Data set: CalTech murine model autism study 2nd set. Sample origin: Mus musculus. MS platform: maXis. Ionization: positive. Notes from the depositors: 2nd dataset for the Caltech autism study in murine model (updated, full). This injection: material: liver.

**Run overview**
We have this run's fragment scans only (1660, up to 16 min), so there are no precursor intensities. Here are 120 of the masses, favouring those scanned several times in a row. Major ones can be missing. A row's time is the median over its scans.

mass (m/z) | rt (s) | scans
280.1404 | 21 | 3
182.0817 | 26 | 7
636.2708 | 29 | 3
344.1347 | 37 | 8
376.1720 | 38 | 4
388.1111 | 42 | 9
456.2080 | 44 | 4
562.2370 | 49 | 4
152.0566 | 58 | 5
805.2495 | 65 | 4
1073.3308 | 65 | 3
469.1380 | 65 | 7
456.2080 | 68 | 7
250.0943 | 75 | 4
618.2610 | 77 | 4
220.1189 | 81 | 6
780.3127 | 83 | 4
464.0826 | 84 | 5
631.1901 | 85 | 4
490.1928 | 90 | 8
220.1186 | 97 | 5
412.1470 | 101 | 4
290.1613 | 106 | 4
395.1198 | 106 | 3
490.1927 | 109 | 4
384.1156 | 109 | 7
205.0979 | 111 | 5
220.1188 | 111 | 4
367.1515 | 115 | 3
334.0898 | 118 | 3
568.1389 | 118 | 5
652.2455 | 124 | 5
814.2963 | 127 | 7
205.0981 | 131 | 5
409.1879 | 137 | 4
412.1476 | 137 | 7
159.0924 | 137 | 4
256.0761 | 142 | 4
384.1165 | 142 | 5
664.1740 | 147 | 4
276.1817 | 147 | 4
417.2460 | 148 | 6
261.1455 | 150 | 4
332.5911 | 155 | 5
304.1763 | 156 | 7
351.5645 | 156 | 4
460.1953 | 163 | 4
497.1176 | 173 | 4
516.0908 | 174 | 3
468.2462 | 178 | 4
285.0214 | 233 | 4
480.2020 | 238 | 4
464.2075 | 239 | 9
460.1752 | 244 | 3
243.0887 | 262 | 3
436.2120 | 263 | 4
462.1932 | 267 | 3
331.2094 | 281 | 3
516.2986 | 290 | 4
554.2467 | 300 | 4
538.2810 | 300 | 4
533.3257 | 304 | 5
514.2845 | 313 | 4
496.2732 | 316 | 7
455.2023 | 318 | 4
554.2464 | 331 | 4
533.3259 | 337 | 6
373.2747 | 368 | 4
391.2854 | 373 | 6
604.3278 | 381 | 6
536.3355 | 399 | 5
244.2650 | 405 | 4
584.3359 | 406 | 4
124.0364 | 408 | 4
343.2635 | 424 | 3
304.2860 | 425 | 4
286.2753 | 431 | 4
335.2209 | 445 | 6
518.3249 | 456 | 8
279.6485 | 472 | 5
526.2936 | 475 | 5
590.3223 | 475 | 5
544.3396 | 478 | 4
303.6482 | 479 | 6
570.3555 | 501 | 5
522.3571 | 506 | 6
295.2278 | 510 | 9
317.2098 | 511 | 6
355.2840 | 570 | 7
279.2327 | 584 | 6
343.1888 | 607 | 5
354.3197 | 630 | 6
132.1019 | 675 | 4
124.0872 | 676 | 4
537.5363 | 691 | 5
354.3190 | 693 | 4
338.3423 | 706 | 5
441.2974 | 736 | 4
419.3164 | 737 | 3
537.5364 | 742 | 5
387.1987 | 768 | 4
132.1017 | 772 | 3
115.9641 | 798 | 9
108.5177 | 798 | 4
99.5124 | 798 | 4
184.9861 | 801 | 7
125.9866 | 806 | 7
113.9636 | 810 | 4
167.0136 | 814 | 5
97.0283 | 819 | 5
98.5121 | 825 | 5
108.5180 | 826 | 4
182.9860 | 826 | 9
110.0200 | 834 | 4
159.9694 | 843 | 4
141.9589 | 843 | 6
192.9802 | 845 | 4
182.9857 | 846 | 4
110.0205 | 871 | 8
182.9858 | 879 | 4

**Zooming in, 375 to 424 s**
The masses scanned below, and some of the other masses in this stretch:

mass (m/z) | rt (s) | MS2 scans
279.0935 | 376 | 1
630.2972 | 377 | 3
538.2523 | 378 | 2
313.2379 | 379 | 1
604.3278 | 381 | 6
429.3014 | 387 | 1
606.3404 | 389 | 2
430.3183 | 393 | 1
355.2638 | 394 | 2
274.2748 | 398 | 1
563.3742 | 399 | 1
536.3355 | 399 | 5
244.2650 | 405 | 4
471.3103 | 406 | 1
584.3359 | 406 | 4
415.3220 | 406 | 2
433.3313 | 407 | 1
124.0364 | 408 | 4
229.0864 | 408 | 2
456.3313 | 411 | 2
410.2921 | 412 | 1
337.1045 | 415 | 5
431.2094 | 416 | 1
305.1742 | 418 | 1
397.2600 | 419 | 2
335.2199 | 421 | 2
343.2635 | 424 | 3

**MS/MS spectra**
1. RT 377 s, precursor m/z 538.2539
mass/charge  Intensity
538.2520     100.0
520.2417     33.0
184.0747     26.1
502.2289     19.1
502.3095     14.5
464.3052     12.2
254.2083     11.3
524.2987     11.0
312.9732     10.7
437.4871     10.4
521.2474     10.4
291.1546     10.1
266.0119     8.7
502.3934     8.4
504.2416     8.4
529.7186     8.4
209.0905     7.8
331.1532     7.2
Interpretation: Neutral losses: H2O to 520.2417. Candidate ion formulas, none certain: C27H37N3NaO7+, score 0.13. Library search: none.

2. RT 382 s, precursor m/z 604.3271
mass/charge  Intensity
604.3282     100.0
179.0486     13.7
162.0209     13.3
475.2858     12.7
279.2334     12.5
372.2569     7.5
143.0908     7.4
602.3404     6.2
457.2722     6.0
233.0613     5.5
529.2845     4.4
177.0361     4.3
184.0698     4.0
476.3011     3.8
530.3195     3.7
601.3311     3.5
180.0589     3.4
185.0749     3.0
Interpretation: C28H50N3O9S+; most likely C28H49N3O9S as [M+H]+. No structure assigned. Likely class: Carboxylic acids and derivatives. A better scan would help confirm this.
Peak formulas, by exact mass:
- m/z 180.0589 C8H10N3S+
- m/z 185.0749 C8H13N2OS+
- m/z 279.2334 C18H31O2+
- m/z 475.2858 C23H43N2O6S+ (loss of C5H7NO3)
- m/z 529.2845 C27H45O8S+ (loss of CH5N3O)
- m/z 530.3195 C27H48NO7S+ (loss of CH2N2O2)
- m/z 604.3282 precursor

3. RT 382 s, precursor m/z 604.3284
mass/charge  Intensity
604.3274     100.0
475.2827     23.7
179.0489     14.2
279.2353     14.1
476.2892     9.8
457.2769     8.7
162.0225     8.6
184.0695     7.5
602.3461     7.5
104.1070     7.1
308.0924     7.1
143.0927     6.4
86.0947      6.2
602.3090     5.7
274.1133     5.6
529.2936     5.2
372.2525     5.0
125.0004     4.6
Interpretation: Fragments with one fitting formula: 104.1070 C5H14NO+. Often a marker: 104.1070 (choline); isomers are possible. No formula scored well. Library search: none.

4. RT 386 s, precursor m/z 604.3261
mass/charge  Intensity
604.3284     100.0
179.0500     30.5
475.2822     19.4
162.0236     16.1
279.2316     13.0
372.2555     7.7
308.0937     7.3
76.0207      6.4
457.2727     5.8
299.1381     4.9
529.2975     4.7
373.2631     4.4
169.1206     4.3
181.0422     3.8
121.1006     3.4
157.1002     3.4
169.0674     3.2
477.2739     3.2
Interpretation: C28H50N3O9S+; most likely C28H49N3O9S as [M+H]+. No structure assigned. Likely class: Carboxylic acids and derivatives.
Peak formulas, by exact mass:
- m/z 76.0207 C2H6NS+
- m/z 121.1006 C9H13+
- m/z 162.0236 C5H8NO3S+
- m/z 181.0422 C8H9N2OS+
- m/z 279.2316 C18H31O2+
- m/z 299.1381 C17H19N2O3+
- m/z 373.2631 C26H33N2+
- m/z 529.2975 C26H45N2O7S+ (loss of C2H5NO2)
- m/z 604.3284 precursor
Structure candidates for C28H49N3O9S [M+H]+, most likely first:
- CCCCCCCC(=O)CC(CCCCCCCC(=O)O)SCC(NC(=O)CCC(N)C(=O)O)C(=O)NCC(=O)O (in silico) (7%)
- CCCCCCCC(CC(=O)CCCCCCCC(=O)O)SCC(NC(=O)CCC(N)C(=O)O)C(=O)NCC(=O)O (in silico) (4%)
- not listed (89%)

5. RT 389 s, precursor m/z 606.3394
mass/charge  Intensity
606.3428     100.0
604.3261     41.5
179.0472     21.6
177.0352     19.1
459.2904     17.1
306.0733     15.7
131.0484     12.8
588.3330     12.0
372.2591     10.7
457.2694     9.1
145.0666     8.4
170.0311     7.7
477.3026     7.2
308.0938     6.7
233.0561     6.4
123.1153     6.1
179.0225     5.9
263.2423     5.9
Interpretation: Neutral losses: H2O to 588.3330. No formula scored well. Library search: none.

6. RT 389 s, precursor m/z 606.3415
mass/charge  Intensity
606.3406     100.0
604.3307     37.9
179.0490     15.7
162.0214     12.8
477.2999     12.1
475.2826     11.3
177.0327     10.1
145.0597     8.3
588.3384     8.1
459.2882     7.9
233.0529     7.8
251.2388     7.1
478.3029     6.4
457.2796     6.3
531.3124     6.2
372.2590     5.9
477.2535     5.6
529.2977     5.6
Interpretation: Neutral losses: C2H5NO2 to 531.3124, C5H7NO3 to 477.2999. No formula scored well. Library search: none.

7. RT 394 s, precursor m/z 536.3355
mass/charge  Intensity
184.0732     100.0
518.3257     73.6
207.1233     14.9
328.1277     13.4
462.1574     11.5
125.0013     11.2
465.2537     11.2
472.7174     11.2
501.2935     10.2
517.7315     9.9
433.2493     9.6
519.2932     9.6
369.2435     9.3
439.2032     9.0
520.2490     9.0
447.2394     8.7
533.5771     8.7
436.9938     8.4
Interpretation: Tentative composition C26H51NO8P+. Likely class: Glycerophospholipids.
Peak formulas, by exact mass:
- m/z 125.0013 C2H6O4P+
- m/z 184.0732 C5H15NO4P+
- m/z 207.1233 C9H19O5+
- m/z 433.2493 C25H38O4P+
- m/z 518.3257 C26H49NO7P+ (loss of H2O)

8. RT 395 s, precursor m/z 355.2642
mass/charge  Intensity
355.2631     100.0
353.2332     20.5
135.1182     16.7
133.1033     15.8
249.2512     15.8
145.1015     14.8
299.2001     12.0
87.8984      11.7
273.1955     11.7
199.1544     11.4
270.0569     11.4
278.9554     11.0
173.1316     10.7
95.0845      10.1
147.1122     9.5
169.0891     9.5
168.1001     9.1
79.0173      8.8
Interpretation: Tentative composition C24H35O2+.

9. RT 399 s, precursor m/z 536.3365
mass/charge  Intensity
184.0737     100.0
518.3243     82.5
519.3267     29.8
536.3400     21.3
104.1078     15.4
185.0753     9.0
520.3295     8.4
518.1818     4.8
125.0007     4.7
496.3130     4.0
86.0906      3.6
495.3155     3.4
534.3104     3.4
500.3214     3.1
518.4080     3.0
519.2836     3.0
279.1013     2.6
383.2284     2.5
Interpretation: C26H51NO8P+; most likely C26H50NO8P as [M+H]+. No structure assigned. Likely class: Glycerophospholipids.
Peak formulas, by exact mass:
- m/z 104.1078 C5H14NO+
- m/z 125.0007 C2H6O4P+
- m/z 184.0737 C5H15NO4P+
- m/z 518.3243 C26H49NO7P+ (loss of H2O)
- m/z 536.3400 precursor

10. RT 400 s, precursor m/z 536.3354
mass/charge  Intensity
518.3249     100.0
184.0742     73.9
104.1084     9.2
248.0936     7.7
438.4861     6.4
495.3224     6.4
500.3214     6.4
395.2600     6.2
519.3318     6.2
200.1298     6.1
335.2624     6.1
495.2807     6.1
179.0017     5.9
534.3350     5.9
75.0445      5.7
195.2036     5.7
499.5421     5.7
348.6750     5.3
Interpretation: Tentatively the lipid PC 18:1 (C26H50NO8P, [M+H]+).
Peak formulas, by exact mass:
- m/z 75.0445 C3H7O2+
- m/z 104.1084 C5H14NO+
- m/z 184.0742 C5H15NO4P+
- m/z 200.1298 C10H18NO3+
- m/z 248.0936 C13H14NO4+
- m/z 395.2600 C19H40O6P+ (loss of C7H11NO2)
- m/z 518.3249 C26H49NO7P+ (loss of H2O)

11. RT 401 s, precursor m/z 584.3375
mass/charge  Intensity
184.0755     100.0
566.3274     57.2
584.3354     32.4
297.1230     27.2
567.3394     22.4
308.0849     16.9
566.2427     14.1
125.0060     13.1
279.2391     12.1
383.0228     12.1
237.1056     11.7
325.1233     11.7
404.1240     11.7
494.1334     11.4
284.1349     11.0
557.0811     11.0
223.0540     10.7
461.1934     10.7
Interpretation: C30H51NO8P+; most likely C30H50NO8P as [M+H]+. No structure assigned. Likely class: Glycerophospholipids. A better scan would help confirm this.
Peak formulas, by exact mass:
- m/z 184.0755 C12H10NO+
- m/z 325.1233 C16H22O5P+
- m/z 566.3274 C30H49NO7P+ (loss of H2O)
- m/z 584.3354 precursor

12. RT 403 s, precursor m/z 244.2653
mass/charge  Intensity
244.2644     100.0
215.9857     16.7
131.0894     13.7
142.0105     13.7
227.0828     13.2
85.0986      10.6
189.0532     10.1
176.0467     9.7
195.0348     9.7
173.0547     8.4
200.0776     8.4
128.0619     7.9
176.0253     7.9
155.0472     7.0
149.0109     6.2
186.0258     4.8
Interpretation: Tentative composition C15H34NO+. A better scan would help confirm this.

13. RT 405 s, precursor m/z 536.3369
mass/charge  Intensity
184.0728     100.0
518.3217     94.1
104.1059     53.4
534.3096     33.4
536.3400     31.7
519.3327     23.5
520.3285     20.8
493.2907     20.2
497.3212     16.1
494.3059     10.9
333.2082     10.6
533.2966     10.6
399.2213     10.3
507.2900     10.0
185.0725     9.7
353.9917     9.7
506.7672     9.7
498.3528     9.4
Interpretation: Ion formula C26H51NO8P+; adduct and structure open. A better scan would help confirm this.

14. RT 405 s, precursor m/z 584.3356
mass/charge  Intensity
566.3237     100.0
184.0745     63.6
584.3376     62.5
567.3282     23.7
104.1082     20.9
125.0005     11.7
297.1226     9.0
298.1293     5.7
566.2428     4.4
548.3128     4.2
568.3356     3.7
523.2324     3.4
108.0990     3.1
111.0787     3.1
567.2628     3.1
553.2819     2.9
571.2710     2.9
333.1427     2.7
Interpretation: C30H51NO8P+; most likely C30H50NO8P as [M+H]+. No structure assigned. Likely class: Glycerophospholipids.
Peak formulas, by exact mass:
- m/z 104.1082 C5H14NO+
- m/z 125.0005 C2H6O4P+
- m/z 184.0745 C5H15NO4P+
- m/z 548.3128 C30H47NO6P+ (loss of 2 H2O)
- m/z 566.3237 C30H49NO7P+ (loss of H2O)
- m/z 584.3376 precursor

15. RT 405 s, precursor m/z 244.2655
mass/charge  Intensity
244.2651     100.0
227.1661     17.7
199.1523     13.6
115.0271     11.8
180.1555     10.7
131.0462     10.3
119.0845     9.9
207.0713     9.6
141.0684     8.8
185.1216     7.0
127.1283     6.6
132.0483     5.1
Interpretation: Tentative composition C15H34NO+. A better scan would help confirm this.

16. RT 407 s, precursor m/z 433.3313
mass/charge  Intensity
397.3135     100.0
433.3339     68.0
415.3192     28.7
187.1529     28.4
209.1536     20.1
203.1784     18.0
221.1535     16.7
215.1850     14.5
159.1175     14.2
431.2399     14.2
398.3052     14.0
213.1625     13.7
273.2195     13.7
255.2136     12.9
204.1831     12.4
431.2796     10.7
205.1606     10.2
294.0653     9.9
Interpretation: Ion formula C27H45O4+; adduct and structure open. Likely class: Steroids and steroid derivatives.
Peak formulas, by exact mass:
- m/z 159.1175 C12H15+
- m/z 205.1606 C14H21O+
- m/z 209.1536 C13H21O2+
- m/z 221.1535 C14H21O2+
- m/z 255.2136 C19H27+ (loss of C8H18O4)
- m/z 397.3135 C27H41O2+ (loss of 2 H2O)
- m/z 415.3192 C27H43O3+ (loss of H2O)
- m/z 433.3339 precursor

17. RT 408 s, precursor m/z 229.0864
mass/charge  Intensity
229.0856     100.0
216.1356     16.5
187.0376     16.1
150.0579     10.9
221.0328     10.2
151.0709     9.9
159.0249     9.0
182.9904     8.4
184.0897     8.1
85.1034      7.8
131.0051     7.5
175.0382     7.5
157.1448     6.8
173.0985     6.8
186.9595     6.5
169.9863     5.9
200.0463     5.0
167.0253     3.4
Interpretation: Tentative composition C14H13O3+.

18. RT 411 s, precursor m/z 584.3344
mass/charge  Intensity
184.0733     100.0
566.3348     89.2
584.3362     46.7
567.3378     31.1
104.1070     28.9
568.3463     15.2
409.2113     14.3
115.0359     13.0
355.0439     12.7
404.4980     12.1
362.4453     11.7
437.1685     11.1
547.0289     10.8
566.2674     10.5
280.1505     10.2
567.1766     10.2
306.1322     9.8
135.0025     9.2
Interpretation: Tentative composition C30H51NO8P+.

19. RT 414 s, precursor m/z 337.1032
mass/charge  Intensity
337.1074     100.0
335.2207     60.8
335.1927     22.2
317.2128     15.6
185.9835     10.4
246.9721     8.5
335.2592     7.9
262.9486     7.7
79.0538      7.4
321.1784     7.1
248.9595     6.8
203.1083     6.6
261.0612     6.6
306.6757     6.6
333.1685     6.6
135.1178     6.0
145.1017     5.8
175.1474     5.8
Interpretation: Fragments with one fitting formula: 145.1017 C11H13+, 135.1178 C10H15+. No formula scored well. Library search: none.

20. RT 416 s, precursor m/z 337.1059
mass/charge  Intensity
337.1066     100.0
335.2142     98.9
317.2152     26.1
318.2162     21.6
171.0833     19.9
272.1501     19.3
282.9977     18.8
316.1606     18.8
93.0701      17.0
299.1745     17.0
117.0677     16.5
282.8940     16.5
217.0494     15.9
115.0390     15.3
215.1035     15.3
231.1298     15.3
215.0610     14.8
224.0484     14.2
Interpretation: Fragments with one fitting formula: 115.0390 C5H7O3+, 93.0701 C7H9+. No formula scored well. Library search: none.

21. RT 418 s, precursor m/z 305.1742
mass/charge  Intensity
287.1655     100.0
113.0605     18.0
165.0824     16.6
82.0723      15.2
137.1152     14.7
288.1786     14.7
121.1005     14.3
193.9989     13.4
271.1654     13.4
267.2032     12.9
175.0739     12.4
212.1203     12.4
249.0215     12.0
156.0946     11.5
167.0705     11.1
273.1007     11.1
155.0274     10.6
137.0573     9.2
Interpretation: Tentative composition C18H25O4+.
Peak formulas, by exact mass:
- m/z 113.0605 C6H9O2+ (loss of C12H16O2)
- m/z 121.1005 C9H13+ (loss of C9H12O4)
- m/z 156.0946 C12H12+•
- m/z 167.0705 C9H11O3+ (loss of C9H14O)
- m/z 212.1203 C15H16O+•
- m/z 287.1655 C18H23O3+ (loss of H2O)

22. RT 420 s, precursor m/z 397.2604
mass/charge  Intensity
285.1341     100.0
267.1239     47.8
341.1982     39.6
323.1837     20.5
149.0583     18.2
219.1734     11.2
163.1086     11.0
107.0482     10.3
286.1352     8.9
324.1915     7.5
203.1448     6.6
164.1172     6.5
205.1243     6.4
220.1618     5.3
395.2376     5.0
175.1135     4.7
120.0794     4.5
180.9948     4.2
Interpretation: Tentatively CC(C)(C)c1cc(CCC(=O)OCC(CO)(CO)CO)cc(C(C)(C)C)c1O or a related isomer (C22H36O6, [M+H]+). Likely class: Fatty Acyls.
Peak formulas, by exact mass:
- m/z 175.1135 C12H15O+
- m/z 203.1448 C14H19O+ (loss of C8H18O5)
- m/z 205.1243 C13H17O2+ (loss of C9H20O4)
- m/z 219.1734 C15H23O+ (loss of C7H14O5)
- m/z 267.1239 C14H19O5+ (loss of C8H18O)
- m/z 285.1341 C14H21O6+ (loss of C8H16)
- m/z 341.1982 C18H29O6+ (loss of C4H8)
Structure candidates for C22H36O6 [M+H]+, most likely first:
- CC(C)(C)c1cc(CCC(=O)OCC(CO)(CO)CO)cc(C(C)(C)C)c1O (43%)
- not listed (57%)

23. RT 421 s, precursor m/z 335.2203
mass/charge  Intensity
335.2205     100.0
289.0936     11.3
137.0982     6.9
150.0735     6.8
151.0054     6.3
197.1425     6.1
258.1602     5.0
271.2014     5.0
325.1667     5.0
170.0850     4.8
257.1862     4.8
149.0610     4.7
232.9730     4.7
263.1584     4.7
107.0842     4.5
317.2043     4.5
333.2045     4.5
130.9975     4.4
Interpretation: Tentative composition C20H31O4+. A better scan would help confirm this.

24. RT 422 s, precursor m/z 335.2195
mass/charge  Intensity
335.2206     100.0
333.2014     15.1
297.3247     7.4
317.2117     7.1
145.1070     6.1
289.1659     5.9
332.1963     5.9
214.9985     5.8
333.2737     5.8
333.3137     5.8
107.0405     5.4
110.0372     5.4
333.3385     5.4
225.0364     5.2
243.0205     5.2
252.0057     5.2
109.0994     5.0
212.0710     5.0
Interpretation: Tentative composition C18H32NaO4+.

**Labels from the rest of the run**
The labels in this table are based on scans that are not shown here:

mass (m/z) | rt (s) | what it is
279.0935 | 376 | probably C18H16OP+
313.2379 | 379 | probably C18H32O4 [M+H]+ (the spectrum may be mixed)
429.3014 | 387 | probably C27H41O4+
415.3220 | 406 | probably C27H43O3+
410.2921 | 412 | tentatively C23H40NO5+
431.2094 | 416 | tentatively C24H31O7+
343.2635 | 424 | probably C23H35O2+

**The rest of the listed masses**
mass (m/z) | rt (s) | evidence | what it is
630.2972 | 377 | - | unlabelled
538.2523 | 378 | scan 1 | unlabelled
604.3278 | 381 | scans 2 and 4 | probably C28H49N3O9S [M+H]+
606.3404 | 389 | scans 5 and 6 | unlabelled
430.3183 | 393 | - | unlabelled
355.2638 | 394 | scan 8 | tentatively C24H35O2+
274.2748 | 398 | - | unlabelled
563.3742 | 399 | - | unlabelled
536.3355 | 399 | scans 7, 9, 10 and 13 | tentatively PC 18:1, C26H50NO8P [M+H]+
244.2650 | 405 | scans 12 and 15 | tentatively C15H34NO+
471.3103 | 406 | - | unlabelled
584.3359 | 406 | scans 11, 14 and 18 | probably C30H50NO8P [M+H]+
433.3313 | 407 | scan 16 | C27H45O4+
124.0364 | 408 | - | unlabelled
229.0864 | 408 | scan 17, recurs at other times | tentatively C14H13O3+ (perhaps background, or a peak's tail)
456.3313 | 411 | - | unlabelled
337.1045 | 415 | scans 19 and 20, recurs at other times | unlabelled (perhaps background, or a peak's tail)
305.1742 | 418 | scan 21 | tentatively C18H25O4+
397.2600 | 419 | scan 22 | tentatively CC(C)(C)c1cc(CCC(=O)OCC(CO)(CO)CO)cc(C(C)(C)C)c1O or an isomer, C22H36O6 [M+H]+, usually a lab contaminant
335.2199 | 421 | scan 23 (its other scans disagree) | tentatively C20H31O4+